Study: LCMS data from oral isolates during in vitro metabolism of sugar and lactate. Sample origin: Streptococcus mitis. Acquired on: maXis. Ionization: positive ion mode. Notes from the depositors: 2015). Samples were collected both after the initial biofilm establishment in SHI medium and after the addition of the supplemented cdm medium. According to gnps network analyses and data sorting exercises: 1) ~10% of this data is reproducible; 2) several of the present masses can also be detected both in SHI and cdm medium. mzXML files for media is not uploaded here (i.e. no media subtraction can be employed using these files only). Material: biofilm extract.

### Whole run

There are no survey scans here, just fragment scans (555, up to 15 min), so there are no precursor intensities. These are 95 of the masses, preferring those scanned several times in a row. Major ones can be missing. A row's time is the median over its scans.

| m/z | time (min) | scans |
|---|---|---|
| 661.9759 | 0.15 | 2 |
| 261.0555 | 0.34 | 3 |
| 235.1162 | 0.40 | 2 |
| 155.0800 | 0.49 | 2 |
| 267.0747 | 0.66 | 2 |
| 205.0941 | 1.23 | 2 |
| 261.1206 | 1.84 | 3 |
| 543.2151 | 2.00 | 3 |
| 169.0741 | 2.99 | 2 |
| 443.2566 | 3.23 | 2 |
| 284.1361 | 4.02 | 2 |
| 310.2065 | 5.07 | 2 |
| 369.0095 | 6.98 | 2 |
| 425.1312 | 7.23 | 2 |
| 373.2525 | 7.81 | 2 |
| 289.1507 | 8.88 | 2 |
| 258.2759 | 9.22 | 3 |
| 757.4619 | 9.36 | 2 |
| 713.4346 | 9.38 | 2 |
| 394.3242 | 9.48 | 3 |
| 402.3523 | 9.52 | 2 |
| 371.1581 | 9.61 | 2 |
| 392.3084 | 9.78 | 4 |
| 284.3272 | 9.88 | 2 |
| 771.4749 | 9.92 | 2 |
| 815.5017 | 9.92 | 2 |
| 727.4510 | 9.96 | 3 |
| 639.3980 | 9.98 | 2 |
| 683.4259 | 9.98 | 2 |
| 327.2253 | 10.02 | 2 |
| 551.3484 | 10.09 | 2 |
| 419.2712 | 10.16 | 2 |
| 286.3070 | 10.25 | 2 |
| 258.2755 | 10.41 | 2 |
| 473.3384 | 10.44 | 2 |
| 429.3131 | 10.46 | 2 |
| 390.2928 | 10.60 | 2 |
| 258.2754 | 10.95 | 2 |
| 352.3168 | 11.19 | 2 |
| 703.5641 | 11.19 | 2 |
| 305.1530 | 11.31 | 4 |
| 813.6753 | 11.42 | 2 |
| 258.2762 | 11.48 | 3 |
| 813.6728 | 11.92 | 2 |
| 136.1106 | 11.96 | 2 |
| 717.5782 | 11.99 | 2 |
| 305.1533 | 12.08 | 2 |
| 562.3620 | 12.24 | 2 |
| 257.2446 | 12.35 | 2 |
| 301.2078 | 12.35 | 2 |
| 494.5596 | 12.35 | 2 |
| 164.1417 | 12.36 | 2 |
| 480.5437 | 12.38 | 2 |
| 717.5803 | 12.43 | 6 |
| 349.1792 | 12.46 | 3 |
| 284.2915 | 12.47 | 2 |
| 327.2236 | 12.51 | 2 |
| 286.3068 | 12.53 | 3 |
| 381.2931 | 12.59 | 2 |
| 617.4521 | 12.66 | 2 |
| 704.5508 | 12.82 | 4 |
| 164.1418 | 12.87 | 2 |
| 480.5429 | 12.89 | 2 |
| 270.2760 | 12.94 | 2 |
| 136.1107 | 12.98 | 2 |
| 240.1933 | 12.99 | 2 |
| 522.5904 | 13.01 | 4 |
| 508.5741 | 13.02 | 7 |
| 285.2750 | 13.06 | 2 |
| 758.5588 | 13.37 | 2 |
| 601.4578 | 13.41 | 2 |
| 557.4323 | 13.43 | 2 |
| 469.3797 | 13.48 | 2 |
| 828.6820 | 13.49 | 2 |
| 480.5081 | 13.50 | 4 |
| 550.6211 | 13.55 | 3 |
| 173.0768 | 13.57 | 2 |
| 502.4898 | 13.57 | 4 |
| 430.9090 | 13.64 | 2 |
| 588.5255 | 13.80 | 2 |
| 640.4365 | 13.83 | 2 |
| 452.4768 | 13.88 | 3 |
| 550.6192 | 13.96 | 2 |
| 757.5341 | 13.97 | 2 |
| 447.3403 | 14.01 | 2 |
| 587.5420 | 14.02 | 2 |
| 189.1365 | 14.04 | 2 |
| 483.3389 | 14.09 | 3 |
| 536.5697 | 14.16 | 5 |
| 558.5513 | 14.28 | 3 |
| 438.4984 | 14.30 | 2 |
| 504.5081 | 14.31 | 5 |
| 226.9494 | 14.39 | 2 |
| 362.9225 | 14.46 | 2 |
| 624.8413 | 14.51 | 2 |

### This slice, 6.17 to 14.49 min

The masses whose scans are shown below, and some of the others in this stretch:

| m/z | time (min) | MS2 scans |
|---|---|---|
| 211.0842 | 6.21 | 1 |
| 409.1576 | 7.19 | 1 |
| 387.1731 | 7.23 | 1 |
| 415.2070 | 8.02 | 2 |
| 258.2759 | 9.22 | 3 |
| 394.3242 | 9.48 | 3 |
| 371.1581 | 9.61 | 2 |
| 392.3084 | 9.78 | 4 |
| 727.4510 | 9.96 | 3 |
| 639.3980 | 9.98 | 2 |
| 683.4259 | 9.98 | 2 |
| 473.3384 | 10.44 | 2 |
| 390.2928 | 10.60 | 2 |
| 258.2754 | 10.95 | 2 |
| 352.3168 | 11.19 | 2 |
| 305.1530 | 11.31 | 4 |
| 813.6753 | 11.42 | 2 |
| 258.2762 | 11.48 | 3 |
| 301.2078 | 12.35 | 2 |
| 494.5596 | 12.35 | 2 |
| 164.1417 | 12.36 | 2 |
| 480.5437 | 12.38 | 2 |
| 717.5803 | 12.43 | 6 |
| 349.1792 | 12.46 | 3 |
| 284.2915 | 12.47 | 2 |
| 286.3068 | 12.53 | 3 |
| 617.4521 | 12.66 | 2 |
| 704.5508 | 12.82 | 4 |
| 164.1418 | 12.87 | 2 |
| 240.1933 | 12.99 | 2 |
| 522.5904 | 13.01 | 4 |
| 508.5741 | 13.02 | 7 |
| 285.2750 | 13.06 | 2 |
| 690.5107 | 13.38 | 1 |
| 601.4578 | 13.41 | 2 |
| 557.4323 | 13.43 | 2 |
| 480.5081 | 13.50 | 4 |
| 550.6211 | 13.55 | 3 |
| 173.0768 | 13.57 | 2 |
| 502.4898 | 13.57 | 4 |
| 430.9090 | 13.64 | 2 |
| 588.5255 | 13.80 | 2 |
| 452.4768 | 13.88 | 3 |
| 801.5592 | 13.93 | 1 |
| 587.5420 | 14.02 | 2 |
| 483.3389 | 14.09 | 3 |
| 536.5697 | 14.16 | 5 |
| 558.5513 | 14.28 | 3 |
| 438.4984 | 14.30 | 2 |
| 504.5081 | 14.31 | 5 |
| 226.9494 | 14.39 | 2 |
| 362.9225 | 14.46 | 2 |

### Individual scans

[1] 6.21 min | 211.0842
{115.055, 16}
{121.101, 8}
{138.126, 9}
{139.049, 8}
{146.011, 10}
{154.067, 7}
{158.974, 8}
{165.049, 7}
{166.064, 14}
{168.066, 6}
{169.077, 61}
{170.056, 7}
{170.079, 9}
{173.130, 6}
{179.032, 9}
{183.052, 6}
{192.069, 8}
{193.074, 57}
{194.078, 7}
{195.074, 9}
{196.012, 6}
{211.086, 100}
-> Losses from the precursor: H2O to 193.074, C2H4 to 183.052. Candidate ion formulas, none certain: C11H12N2NaO+, score 0.11.

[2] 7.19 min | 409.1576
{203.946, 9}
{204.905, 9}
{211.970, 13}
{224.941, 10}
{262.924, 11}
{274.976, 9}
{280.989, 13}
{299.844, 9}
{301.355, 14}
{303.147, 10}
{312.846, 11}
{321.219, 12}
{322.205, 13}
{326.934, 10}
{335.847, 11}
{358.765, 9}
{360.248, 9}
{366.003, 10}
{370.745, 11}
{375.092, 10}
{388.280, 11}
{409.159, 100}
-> Best ion formula, uncertain: C21H26N2NaO3S+. Another ion of the same compound would help confirm this.

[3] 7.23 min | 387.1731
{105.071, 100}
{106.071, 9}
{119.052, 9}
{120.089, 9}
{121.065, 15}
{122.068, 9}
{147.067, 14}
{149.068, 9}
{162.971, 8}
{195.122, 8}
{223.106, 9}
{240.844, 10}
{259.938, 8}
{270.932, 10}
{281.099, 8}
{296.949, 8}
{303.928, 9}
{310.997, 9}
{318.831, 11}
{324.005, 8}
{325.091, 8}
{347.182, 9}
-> Likely formula C21H26N2O3S ([M+H]+, ion C21H27N2O3S+). A better scan would help confirm this.
Annotated peaks:
105.071 = C8H9+
119.052 = C5H11OS+
121.065 = C8H9O+
195.122 = C12H19S+
223.106 = C11H15N2O3+
281.099 = C18H17OS+

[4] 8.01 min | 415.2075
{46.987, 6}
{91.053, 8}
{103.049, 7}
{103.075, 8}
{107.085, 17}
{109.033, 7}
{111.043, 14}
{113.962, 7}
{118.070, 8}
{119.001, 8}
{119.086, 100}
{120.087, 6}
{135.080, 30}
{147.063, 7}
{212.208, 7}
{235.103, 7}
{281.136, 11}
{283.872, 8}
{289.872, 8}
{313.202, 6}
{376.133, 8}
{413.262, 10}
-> Best ion formula, uncertain: C22H32NaO6+.
Possible structures for C22H32O6 [M+Na]+ (probability):
CC(=O)OCC(=CC(=O)O)CCC1C(C=O)=CC(O)C2C(C)(C)CCCC12C, p=0.18
other, p=0.82
Annotated peaks:
103.075 = C5H11O2+
107.085 = C8H11+
119.086 = C9H11+
135.080 = C9H11O+
147.063 = C6H11O4+
313.202 = C17H29O5+

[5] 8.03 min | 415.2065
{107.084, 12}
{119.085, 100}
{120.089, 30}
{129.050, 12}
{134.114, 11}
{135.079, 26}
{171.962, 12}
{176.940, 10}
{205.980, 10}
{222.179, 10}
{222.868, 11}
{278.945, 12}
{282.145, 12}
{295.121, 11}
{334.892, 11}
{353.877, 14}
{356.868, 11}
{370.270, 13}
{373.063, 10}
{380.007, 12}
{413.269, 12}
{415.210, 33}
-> Best ion formula, uncertain: C22H32NaO6+. A better scan would help confirm this.

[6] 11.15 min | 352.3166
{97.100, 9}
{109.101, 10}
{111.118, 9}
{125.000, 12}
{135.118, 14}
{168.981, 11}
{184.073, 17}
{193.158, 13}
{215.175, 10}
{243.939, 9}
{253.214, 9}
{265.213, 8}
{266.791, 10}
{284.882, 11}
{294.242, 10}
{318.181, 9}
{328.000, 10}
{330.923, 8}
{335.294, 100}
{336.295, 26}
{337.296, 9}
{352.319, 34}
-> Small ions: 135.118 C10H15+, 111.118 C8H15+, 97.100 C7H13+.

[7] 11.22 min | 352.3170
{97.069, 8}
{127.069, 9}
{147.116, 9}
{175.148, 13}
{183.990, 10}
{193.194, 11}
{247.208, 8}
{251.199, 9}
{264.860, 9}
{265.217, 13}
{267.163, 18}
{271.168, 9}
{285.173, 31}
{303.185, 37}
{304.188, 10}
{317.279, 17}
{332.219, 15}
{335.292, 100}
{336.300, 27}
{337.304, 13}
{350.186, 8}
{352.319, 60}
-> Losses from the precursor: H2O + NH3 to 317.279.

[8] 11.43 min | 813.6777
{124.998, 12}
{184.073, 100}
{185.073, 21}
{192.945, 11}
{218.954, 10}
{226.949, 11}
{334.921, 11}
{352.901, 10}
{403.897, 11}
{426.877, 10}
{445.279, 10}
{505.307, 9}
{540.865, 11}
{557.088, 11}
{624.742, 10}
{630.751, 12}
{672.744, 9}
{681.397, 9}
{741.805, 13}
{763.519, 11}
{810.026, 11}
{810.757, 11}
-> A weak lead: SM 42:2;O2, C47H93N2O6P, [M+H]+. A better scan would help confirm this.
Annotated peaks:
184.073 = C5H15NO4P+

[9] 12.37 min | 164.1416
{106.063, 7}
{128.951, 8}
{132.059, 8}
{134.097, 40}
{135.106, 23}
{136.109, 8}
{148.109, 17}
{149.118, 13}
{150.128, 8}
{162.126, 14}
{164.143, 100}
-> Likely formula C11H17N ([M+H]+, ion C11H18N+).
Annotated peaks:
134.097 = C9H12N+
150.128 = C10H16N+
164.143 = C11H18N+ (precursor)

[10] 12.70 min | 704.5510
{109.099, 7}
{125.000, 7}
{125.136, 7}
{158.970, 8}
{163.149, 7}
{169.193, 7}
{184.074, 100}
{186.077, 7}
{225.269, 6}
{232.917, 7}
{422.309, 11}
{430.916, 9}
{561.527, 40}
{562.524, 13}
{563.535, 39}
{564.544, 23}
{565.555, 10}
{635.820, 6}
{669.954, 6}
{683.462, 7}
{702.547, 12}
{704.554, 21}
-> Small ions: 169.193 C12H25+, 163.149 C12H19+. Candidate ion formulas, none certain: C42H74NO7+, score 0.40.

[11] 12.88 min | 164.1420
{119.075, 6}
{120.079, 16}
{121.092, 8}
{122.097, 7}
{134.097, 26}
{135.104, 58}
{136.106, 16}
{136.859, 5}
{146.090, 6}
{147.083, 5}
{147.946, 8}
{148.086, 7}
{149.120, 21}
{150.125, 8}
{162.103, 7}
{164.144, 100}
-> Likely formula C11H17N ([M+H]+, ion C11H18N+). A better scan would help confirm this.
Annotated peaks:
120.079 = C8H10N+
122.097 = C8H12N+
134.097 = C9H12N+
164.144 = C11H18N+ (precursor)

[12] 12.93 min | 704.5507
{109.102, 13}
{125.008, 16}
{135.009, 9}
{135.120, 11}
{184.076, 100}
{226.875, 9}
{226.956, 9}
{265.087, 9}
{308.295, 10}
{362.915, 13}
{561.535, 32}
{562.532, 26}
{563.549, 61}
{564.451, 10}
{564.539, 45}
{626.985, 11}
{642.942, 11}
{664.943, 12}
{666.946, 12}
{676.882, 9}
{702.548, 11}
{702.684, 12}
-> Small ions: 109.102 C8H13+. Candidate ion formulas, none certain: C42H74NO7+, score 0.31.

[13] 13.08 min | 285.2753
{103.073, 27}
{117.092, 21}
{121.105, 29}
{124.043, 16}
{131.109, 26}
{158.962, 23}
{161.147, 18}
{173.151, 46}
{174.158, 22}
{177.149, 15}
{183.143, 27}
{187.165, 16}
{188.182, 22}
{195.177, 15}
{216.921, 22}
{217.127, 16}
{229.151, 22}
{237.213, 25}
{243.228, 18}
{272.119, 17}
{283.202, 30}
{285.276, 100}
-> Losses from the precursor: C3H6 to 243.228.

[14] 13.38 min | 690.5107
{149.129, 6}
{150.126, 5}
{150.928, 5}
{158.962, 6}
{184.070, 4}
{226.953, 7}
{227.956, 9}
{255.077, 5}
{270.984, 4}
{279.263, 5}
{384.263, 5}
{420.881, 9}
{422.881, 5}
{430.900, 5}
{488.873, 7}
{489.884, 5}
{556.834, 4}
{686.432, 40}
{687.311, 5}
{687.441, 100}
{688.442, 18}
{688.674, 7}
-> Best ion formula, uncertain: C37H73NO8P+. Much of the strong signal is not assigned to this ion.

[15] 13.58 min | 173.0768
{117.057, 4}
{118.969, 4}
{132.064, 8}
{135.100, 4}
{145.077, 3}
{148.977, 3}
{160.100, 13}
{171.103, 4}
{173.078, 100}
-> Small ions: 132.064 C5H10NO3+.

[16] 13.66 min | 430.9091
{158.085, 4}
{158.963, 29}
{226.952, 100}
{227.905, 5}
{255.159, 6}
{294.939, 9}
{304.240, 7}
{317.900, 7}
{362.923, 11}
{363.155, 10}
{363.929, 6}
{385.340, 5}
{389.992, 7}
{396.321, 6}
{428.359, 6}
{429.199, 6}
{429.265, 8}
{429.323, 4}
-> Reads as inorganic or metal-containing ion.

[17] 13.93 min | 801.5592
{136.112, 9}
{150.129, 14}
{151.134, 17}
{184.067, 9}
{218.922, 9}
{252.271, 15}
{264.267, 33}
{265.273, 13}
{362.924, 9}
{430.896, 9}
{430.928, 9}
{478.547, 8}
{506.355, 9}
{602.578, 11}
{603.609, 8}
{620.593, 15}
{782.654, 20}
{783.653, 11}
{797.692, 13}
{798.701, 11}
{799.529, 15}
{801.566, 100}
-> Small ions: 150.129 C10H16N+.

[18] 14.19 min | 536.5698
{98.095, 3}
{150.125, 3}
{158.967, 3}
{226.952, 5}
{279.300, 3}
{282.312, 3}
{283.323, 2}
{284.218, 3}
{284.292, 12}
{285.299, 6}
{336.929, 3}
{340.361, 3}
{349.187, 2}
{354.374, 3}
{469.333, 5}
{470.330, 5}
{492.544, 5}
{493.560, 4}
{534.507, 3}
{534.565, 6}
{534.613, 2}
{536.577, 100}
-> Losses from the precursor: HNCO to 493.560. Small ions: 98.095 C6H12N+.

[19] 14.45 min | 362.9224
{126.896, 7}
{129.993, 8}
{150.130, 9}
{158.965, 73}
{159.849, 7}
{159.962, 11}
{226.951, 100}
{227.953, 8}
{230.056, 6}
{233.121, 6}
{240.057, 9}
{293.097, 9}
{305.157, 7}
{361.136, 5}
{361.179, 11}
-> Reads as inorganic or metal-containing ion.

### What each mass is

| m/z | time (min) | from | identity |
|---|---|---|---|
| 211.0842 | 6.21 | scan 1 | unlabelled |
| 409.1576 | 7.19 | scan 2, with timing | probably [M+Na]+ of the molecule that gives 387.1731 (C21H26N2O3S) |
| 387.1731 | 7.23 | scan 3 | probably C21H26N2O3S [M+H]+ |
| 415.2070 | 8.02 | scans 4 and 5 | tentatively C22H32NaO6+ |
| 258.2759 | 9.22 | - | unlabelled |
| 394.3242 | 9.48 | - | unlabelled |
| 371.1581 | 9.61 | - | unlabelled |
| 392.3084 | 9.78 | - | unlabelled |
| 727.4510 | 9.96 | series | probably an ethoxylated polymer, one of a series 44.026 Da apart in neutral mass |
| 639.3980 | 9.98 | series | probably an ethoxylated polymer, one of a series 44.026 Da apart in neutral mass |
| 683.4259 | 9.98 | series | probably an ethoxylated polymer, one of a series 44.026 Da apart in neutral mass |
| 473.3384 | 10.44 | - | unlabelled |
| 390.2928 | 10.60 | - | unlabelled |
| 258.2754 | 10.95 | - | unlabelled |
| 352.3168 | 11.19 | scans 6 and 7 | unlabelled |
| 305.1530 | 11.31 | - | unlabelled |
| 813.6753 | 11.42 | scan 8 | tentatively SM 42:2;O2, C47H93N2O6P [M+H]+ |
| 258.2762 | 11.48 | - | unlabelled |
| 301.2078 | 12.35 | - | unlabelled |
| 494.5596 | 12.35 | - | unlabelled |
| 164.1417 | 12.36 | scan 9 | probably C11H17N [M+H]+ |
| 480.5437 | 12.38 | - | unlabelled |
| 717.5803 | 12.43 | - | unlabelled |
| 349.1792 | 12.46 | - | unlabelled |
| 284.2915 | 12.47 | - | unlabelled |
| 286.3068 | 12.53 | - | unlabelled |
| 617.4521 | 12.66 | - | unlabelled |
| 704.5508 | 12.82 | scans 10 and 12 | unlabelled |
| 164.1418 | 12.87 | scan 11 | probably C11H17N [M+H]+ |
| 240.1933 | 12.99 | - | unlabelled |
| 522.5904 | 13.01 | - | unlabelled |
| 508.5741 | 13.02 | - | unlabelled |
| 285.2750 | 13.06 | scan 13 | unlabelled |
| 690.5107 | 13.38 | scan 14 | tentatively C37H73NO8P+ (the spectrum may be mixed) |
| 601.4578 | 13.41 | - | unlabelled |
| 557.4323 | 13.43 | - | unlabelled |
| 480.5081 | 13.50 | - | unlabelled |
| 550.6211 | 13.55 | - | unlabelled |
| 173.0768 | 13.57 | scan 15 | unlabelled |
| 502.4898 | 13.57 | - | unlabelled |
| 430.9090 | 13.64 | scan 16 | probably an inorganic or metal-containing ion |
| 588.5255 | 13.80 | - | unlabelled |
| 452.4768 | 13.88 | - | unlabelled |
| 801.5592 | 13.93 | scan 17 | unlabelled |
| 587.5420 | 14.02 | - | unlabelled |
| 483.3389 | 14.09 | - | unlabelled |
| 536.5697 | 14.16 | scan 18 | unlabelled |
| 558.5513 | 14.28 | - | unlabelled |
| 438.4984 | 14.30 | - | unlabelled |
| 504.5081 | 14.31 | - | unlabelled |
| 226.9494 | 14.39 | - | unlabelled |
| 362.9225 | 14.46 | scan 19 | probably an inorganic or metal-containing ion |

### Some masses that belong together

- At 7.23 min, 2 masses probably come from one molecule, C21H26N2O3S: 387.1731 [M+H]+ and 409.1576 [M+Na]+.